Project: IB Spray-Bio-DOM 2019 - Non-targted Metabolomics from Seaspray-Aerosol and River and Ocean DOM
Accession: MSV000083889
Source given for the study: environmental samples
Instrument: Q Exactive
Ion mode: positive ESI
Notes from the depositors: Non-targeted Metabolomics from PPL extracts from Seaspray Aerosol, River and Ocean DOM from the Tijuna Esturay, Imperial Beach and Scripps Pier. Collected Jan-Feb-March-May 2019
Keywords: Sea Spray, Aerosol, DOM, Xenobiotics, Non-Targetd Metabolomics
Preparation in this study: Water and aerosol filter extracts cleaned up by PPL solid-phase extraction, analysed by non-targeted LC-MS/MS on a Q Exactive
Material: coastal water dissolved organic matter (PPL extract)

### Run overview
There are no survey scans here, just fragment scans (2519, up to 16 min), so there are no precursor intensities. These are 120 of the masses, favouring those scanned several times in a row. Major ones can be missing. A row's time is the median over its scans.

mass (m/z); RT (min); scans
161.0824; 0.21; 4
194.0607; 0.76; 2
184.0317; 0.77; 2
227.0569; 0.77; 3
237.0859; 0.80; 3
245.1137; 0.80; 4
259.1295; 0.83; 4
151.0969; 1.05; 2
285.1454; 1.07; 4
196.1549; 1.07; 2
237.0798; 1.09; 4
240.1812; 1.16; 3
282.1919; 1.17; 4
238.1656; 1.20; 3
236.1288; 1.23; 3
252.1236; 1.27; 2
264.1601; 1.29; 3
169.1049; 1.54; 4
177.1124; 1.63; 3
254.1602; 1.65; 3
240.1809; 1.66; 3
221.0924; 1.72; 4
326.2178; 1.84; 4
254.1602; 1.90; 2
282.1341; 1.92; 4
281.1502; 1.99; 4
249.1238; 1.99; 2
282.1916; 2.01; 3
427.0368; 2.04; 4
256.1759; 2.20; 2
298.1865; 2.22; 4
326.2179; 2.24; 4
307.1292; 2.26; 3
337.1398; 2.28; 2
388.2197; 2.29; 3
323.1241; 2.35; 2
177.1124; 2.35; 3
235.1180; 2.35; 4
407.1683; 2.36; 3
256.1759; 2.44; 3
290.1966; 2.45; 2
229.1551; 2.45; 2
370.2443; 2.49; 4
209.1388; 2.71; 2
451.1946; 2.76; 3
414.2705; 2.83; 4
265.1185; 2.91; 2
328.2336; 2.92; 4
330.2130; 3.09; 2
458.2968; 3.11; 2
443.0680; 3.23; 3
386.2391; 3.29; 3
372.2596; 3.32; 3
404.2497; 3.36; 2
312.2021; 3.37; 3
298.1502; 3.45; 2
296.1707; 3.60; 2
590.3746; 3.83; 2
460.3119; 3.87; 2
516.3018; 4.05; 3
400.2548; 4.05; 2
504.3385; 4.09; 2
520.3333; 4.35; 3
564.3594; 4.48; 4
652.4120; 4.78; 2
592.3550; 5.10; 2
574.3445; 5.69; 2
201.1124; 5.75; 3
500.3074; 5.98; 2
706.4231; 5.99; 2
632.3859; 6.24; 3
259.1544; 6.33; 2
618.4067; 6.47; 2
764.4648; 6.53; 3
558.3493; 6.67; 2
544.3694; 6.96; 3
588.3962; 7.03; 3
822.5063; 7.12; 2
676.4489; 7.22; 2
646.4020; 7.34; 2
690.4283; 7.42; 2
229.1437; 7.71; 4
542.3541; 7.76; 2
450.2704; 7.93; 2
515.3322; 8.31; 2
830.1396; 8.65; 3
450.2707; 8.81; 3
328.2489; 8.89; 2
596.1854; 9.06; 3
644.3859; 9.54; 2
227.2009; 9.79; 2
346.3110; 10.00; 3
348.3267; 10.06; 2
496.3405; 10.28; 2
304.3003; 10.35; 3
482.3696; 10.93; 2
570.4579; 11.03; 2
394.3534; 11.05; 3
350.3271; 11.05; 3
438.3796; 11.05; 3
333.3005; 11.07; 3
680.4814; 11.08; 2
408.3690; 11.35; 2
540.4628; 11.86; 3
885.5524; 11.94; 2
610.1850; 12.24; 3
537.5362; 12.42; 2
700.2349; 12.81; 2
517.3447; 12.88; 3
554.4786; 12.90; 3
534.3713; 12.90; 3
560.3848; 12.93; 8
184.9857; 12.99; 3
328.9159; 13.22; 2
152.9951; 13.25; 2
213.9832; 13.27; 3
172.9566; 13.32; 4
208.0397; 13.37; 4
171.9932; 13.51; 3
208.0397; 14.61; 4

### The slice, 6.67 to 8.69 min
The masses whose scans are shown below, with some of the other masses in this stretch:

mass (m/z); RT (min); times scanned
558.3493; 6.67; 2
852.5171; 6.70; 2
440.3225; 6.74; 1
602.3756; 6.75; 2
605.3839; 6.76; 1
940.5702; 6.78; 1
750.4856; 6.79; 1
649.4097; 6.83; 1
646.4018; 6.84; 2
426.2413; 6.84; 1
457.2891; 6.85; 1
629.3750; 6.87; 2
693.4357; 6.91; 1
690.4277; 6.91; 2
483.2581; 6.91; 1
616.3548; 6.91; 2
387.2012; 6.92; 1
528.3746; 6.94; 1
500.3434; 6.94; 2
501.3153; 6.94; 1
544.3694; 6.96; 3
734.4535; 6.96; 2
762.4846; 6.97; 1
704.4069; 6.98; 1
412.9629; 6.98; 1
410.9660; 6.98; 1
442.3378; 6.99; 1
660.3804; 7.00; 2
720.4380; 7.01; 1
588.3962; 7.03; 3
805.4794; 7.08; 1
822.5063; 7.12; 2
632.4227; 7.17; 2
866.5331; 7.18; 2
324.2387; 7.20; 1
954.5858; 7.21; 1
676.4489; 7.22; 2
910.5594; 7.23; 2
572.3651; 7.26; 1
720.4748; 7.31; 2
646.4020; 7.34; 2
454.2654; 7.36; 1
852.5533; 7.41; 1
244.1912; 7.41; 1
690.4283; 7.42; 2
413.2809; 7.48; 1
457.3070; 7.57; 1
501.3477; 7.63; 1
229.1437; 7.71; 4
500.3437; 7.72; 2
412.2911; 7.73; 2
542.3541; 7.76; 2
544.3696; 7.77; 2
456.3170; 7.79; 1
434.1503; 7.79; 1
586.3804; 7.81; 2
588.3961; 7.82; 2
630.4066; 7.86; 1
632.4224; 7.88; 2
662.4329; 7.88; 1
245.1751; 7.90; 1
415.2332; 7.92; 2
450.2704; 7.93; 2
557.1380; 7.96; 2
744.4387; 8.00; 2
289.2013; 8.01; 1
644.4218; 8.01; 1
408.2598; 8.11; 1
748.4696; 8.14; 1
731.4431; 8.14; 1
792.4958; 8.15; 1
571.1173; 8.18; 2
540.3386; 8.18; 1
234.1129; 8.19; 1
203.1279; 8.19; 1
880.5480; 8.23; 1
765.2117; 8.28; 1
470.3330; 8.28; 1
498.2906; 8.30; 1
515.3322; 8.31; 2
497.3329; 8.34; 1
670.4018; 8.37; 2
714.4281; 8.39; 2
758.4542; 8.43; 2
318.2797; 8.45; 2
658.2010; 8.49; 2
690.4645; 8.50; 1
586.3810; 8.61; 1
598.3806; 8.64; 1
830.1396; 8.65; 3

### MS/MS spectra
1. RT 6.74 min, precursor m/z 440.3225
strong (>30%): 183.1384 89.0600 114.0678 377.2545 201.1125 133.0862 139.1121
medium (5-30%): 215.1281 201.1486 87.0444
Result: Peaks explained: 377.2545 C19H37O7+, 183.1384 C11H19O2+, 89.0600 C4H9O2+. Likely formula C21H42O8 ([M+NH4]+, ion C21H46NO8+). Confidence 0.86.

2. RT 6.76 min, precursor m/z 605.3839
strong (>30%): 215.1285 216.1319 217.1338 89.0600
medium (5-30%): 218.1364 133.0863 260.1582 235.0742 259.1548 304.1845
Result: Small ions: 89.0600 C4H9O2+.

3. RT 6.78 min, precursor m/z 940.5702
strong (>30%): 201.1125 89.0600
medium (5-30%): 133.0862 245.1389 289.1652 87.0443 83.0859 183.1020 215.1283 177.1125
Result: Small ions: 89.0600 C4H9O2+, 87.0443 C4H7O2+, 83.0859 C6H11+.

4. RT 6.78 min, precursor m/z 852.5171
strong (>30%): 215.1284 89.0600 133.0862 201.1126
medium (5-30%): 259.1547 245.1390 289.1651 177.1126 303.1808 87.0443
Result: Tentative composition C38H78NO19+. Confidence 0.55.

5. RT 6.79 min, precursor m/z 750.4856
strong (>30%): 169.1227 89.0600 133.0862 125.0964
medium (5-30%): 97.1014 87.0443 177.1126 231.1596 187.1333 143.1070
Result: Peaks explained: 169.1227 C10H17O2+, 125.0964 C8H13O+, 89.0600 C4H9O2+. Likely formula C34H68O16 ([M+NH4]+, ion C34H72NO16+). Confidence 0.88.

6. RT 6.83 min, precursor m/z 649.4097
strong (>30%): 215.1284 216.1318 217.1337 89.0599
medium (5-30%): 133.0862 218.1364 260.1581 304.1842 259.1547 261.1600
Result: Small ions: 89.0599 C4H9O2+.

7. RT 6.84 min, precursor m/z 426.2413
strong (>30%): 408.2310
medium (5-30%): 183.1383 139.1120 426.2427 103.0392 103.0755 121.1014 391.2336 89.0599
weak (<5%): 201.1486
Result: Tentatively CC(=CCC1CCCC2(CCCC2C(C)C=CC(O)C=C(Cl)CCO)N1)C(=O)O or a related isomer (C23H36ClNO4, [M+H]+). Confidence 0.51.
Ranked candidates for C23H36ClNO4 [M+H]+: CC(=CCC1CCCC2(CCCC2C(C)C=CC(O)C=C(Cl)CCO)N1)C(=O)O (33%); not listed (67%)

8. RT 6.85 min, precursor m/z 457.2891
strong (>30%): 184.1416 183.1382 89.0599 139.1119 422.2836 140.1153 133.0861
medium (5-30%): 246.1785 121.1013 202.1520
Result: Small ions: 139.1119 C9H15O+, 121.1013 C9H13+, 89.0599 C4H9O2+.

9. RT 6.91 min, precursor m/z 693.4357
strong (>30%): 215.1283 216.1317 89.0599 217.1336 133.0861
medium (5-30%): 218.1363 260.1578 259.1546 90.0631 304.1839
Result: Small ions: 89.0599 C4H9O2+.

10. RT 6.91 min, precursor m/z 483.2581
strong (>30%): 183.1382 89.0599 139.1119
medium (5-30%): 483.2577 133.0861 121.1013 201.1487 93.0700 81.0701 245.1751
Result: Tentative composition C23H40NaO9+. This ion alone may not settle the call. Confidence 0.59.

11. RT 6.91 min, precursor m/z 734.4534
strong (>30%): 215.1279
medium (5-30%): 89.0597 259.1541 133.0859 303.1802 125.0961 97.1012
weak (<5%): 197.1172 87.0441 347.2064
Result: Likely formula C33H64O16 ([M+NH4]+, ion C33H68NO16+). Confidence 0.87.

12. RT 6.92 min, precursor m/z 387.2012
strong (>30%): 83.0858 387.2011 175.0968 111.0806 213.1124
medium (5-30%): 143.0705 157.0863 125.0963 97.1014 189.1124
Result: Peaks explained: 175.0968 C8H15O4+, 83.0858 C6H11+. Tentative composition C19H31O8+. Confidence 0.88.

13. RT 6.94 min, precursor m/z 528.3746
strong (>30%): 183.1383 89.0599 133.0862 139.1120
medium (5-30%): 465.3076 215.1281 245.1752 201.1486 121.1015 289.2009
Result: Likely formula C25H50O10 ([M+NH4]+, ion C25H54NO10+). Confidence 0.87.

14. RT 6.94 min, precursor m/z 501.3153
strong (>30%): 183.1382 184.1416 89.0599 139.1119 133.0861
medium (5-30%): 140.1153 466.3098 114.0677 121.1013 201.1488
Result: Small ions: 139.1119 C9H15O+, 121.1013 C9H13+, 89.0599 C4H9O2+.

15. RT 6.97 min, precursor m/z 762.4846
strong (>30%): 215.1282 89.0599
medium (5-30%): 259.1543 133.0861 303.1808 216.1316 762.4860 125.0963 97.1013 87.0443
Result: Likely formula C35H68O16 ([M+NH4]+, ion C35H72NO16+). Confidence 0.75.

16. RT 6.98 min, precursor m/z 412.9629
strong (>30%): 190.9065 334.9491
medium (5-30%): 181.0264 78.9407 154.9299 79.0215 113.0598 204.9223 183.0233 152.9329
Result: Reads as inorganic or metal-containing ion. Confidence 0.80.

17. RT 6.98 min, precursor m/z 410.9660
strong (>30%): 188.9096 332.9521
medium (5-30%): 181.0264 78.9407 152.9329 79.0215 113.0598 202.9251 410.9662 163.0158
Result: Reads as inorganic or metal-containing ion. Confidence 0.80.

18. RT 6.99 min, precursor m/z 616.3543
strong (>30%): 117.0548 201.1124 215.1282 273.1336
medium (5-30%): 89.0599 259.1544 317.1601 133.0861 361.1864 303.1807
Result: Likely formula C27H50O14 ([M+NH4]+, ion C27H54NO14+). Confidence 0.92. Likely class: Carboxylic acids and derivatives. This scan alone may not settle the call.

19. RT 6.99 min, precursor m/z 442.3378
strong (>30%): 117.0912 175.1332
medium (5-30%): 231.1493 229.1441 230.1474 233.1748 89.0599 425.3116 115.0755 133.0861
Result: Assigned product ions: 233.1748 C12H25O4+, 229.1441 C12H21O4+, 175.1332 C9H19O3+, 117.0912 C6H13O2+. Tentative composition C21H48NO8+. Confidence 0.67.
Ranked candidates for C21H44O8 [M+NH4]+: PPG (7), CC(O)COC(C)COC(C)COC(C)COC(C)COC(C)COC(C)CO (40%); not listed (60%)

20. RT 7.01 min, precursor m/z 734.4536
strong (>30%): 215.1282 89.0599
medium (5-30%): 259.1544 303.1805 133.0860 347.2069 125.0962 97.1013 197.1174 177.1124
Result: Likely formula C33H64O16 ([M+NH4]+, ion C33H68NO16+). Confidence 0.86.

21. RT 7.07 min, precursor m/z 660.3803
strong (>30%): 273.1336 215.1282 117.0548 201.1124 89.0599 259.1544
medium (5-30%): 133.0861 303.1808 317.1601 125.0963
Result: Likely formula C29H54O15 ([M+NH4]+, ion C29H58NO15+). This scan alone may not settle the call. Confidence 0.87.
Ranked candidates for C29H54O15 [M+NH4]+: O=C(O)CCCCCCCC(=O)OCCOCCOCCOCCOCCOCCOCCOCCOCCOCC(=O)O (in silico) (17%); not listed (83%)

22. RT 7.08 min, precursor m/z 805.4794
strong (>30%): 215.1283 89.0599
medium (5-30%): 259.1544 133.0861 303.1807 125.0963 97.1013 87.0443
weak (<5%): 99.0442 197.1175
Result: Fragments: 215.1283 C11H19O4+, 89.0599 C4H9O2+. Tentative composition C37H73O18+. Confidence 0.72.

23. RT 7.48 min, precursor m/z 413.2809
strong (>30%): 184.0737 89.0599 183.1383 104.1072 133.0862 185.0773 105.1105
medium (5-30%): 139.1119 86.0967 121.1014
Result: Small ions: 139.1119 C9H15O+, 121.1014 C9H13+, 104.1072 C5H14NO+, 89.0599 C4H9O2+, 86.0967 C5H12N+.

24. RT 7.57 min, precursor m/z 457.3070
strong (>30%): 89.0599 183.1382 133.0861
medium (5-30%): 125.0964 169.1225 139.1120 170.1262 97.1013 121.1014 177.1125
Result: Small ions: 169.1225 C10H17O2+, 139.1120 C9H15O+, 125.0964 C8H13O+, 97.1013 C7H13+, 89.0599 C4H9O2+.

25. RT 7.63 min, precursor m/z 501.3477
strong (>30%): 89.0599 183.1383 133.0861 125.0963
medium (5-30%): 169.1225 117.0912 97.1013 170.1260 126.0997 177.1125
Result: Likely formula C23H46O10 ([M+NH4]+, ion C23H50NO10+). What was isolated is the M+1 isotope of that ion. Confidence 0.83.

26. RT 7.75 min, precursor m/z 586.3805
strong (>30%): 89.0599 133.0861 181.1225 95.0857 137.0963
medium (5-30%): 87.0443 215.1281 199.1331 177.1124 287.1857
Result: Tentative composition C27H56NO12+. Confidence 0.57.
Ranked candidates: CC(C)(C)OC(=O)CCOCCOCCOCCOCCOCCOCCOCCOCCOCCOCCN as [M+H]+ (10%); CCCCCCC(=O)OCCOCCOCCOCCOCCOCCOCCOCCOCCOC(C)=O as [M+NH4]+ (8%); not listed (82%)

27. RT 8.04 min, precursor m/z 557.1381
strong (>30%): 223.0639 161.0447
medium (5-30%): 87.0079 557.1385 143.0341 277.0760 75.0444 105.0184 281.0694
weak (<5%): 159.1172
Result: Ranked ion formulas (unconfirmed): C30H25N2O7S+, score 0.12. Small ions: 161.0447 C6H9O5+, 143.0341 C6H7O4+, 105.0184 C3H5O4+, 87.0079 C3H3O3+, 75.0444 C3H7O2+.

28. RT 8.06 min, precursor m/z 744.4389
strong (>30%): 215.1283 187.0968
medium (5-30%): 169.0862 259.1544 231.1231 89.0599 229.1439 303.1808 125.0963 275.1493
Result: Tentatively O=C(CCCCCCC(=O)OCCOCCOCCOC(=O)CCCCCCC(=O)OCCOCCOCCO)OCCOCCOCCO or a related isomer (C34H62O16, [M+NH4]+). Confidence 0.51.

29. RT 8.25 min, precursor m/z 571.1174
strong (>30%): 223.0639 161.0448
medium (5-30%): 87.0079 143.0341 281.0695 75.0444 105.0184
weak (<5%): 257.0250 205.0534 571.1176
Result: Reads as siloxane background ion. Confidence 0.95.

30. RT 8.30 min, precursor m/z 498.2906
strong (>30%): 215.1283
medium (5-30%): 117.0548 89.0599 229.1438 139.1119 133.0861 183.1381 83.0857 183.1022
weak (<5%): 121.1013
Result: Tentative composition C22H44NO11+. This ion alone may not settle the call. Confidence 0.53.

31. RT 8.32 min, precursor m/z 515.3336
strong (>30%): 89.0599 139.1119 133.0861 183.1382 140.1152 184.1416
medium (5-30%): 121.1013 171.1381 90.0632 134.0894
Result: Ranked ion formulas (unconfirmed): C26H47N2O8+, score 0.25. Small ions: 171.1381 C10H19O2+, 139.1119 C9H15O+, 121.1013 C9H13+, 89.0599 C4H9O2+.

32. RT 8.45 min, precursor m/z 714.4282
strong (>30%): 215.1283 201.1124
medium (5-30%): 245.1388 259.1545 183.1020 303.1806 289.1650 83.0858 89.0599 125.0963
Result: Tentative composition C31H65NNaO15+. This ion alone may not settle the call. Confidence 0.81.

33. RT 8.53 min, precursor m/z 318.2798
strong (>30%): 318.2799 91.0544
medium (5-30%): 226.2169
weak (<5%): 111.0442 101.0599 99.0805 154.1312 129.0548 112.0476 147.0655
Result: Likely formula C21H36NO ([M]+, ion C21H36NO+). Confidence 0.87.
Ranked candidates for C21H36NO [M]+: CC(=O)CCCCCCCCCC[N+](C)(C)Cc1ccccc1 (in silico) (21%); not listed (79%)

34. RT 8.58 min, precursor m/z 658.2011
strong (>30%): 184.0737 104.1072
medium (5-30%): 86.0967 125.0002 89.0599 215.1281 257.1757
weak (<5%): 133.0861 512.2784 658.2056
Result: Small ions: 104.1072 C5H14NO+, 89.0599 C4H9O2+, 86.0967 C5H12N+.

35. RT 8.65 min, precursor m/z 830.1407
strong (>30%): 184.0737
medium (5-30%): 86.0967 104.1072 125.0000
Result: Small ions: 104.1072 C5H14NO+, 86.0967 C5H12N+.

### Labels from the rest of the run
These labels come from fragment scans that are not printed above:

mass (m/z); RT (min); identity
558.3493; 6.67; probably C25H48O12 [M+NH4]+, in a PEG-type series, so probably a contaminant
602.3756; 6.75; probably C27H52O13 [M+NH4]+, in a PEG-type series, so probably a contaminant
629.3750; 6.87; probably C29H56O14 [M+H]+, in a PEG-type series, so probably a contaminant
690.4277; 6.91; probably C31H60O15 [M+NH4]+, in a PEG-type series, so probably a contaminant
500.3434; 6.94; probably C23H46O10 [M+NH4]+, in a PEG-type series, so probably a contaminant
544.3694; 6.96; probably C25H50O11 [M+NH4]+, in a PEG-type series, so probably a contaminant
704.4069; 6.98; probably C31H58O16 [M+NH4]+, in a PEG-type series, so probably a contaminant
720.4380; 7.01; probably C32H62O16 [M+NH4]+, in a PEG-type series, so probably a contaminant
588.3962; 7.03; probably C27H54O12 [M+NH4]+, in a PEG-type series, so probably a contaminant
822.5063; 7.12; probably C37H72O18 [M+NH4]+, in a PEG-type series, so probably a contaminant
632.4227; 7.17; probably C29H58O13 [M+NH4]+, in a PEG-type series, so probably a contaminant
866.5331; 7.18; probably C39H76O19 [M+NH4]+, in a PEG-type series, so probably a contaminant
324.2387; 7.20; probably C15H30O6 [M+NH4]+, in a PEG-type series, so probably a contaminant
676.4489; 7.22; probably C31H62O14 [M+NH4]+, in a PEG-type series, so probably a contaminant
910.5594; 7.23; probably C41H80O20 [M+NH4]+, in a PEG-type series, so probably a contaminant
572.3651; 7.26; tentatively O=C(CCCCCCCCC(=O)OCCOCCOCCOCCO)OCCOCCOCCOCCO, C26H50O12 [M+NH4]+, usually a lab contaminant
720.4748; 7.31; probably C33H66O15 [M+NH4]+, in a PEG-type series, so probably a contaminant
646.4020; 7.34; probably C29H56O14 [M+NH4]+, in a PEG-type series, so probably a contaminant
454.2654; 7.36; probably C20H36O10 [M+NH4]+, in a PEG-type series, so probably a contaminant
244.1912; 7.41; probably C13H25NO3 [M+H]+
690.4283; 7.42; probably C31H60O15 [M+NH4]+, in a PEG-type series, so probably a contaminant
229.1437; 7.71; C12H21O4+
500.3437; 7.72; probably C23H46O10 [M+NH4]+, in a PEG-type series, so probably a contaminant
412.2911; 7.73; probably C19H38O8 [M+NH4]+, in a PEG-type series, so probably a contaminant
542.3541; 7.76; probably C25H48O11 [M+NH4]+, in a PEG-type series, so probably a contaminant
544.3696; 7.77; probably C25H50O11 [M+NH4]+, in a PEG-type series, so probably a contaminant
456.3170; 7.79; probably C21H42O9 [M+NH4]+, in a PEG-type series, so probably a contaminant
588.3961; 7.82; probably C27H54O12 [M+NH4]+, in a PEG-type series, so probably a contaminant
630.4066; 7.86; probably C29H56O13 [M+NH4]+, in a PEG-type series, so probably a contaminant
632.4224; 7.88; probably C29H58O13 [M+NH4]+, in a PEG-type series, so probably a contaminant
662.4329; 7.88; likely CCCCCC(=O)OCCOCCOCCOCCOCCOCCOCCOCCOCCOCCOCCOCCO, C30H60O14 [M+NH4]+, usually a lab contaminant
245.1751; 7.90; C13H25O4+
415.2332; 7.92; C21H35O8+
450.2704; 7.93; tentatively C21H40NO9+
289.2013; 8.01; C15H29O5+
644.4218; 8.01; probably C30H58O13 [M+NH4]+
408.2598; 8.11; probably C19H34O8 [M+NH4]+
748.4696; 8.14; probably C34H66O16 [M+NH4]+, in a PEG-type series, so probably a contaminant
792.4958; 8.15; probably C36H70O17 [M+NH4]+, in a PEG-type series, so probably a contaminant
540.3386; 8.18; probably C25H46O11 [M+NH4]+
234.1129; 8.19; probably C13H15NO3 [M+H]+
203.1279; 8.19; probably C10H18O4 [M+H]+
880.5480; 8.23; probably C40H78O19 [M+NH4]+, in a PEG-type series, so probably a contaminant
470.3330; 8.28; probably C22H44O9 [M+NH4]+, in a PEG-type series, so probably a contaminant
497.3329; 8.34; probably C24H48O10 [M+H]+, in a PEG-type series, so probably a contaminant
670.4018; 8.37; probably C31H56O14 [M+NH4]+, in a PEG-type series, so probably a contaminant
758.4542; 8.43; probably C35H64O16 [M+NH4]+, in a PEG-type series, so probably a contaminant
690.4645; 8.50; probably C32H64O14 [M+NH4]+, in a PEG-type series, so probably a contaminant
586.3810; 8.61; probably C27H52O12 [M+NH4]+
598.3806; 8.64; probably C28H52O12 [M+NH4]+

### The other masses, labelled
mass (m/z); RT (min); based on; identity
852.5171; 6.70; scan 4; tentatively C38H78NO19+, in a PEG-type series, so probably a contaminant
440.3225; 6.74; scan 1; probably C21H42O8 [M+NH4]+, in a PEG-type series, so probably a contaminant
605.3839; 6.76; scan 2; unlabelled
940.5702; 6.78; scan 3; unlabelled
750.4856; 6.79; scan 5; probably C34H68O16 [M+NH4]+, in a PEG-type series, so probably a contaminant
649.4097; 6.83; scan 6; unlabelled
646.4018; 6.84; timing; probably [M+NH4]+ of the molecule that gives 629.3750 (C29H56O14), in a PEG-type series, so probably a contaminant
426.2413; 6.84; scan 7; tentatively CC(=CCC1CCCC2(CCCC2C(C)C=CC(O)C=C(Cl)CCO)N1)C(=O)O or an isomer, C23H36ClNO4 [M+H]+
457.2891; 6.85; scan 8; unlabelled
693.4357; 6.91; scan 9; unlabelled
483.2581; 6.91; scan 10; tentatively C23H40NaO9+
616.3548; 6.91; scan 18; probably C27H50O14 [M+NH4]+, in a PEG-type series, so probably a contaminant
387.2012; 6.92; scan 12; tentatively C19H31O8+
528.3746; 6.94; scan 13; probably C25H50O10 [M+NH4]+, in a PEG-type series, so probably a contaminant
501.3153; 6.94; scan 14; unlabelled
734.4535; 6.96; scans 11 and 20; probably C33H64O16 [M+NH4]+, in a PEG-type series, so probably a contaminant
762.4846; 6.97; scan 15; probably C35H68O16 [M+NH4]+, in a PEG-type series, so probably a contaminant
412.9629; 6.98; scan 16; probably an inorganic or metal-containing ion
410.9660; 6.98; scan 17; probably an inorganic or metal-containing ion
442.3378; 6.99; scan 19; tentatively C21H48NO8+
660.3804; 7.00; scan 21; probably C29H54O15 [M+NH4]+, in a PEG-type series, so probably a contaminant
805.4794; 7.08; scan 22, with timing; probably [M+H]+ of the molecule that gives 822.5063 (C37H72O18), in a PEG-type series, so probably a contaminant
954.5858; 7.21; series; likely a PEG-type polymer or detergent, one of a series 44.026 Da apart in neutral mass
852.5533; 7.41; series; likely a PEG-type polymer or detergent, one of a series 44.026 Da apart in neutral mass
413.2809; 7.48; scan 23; unlabelled
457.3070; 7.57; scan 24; unlabelled
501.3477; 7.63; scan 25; perhaps an isotope peak of C23H50NO10+
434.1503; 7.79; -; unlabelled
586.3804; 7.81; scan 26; tentatively C27H56NO12+, in a PEG-type series, so probably a contaminant
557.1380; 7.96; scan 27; unlabelled
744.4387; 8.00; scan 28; tentatively O=C(CCCCCCC(=O)OCCOCCOCCOC(=O)CCCCCCC(=O)OCCOCCOCCO)OCCOCCOCCO or an isomer, C34H62O16 [M+NH4]+, usually a lab contaminant
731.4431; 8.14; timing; probably [M+H]+ of the molecule that gives 748.4696 (C34H66O16), in a PEG-type series, so probably a contaminant
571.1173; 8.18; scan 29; probably a siloxane background ion
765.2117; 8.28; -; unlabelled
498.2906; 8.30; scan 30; tentatively C22H44NO11+
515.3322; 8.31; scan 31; unlabelled
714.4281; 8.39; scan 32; tentatively C31H65NNaO15+, in a PEG-type series, so probably a contaminant
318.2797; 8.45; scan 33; probably C21H36NO [M]+
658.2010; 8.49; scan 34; unlabelled
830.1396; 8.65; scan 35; unlabelled

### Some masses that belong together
- At 6.87 min, 2 masses probably come from one molecule, C29H56O14, in a PEG-type series, so probably a contaminant: 629.3750 [M+H]+ and 646.4018 [M+NH4]+.
- At 7.12 min, 2 masses probably come from one molecule, C37H72O18, in a PEG-type series, so probably a contaminant: 822.5063 [M+NH4]+ and 805.4794 [M+H]+.
- At 8.14 min, 2 masses probably come from one molecule, C34H66O16, in a PEG-type series, so probably a contaminant: 748.4696 [M+NH4]+ and 731.4431 [M+H]+.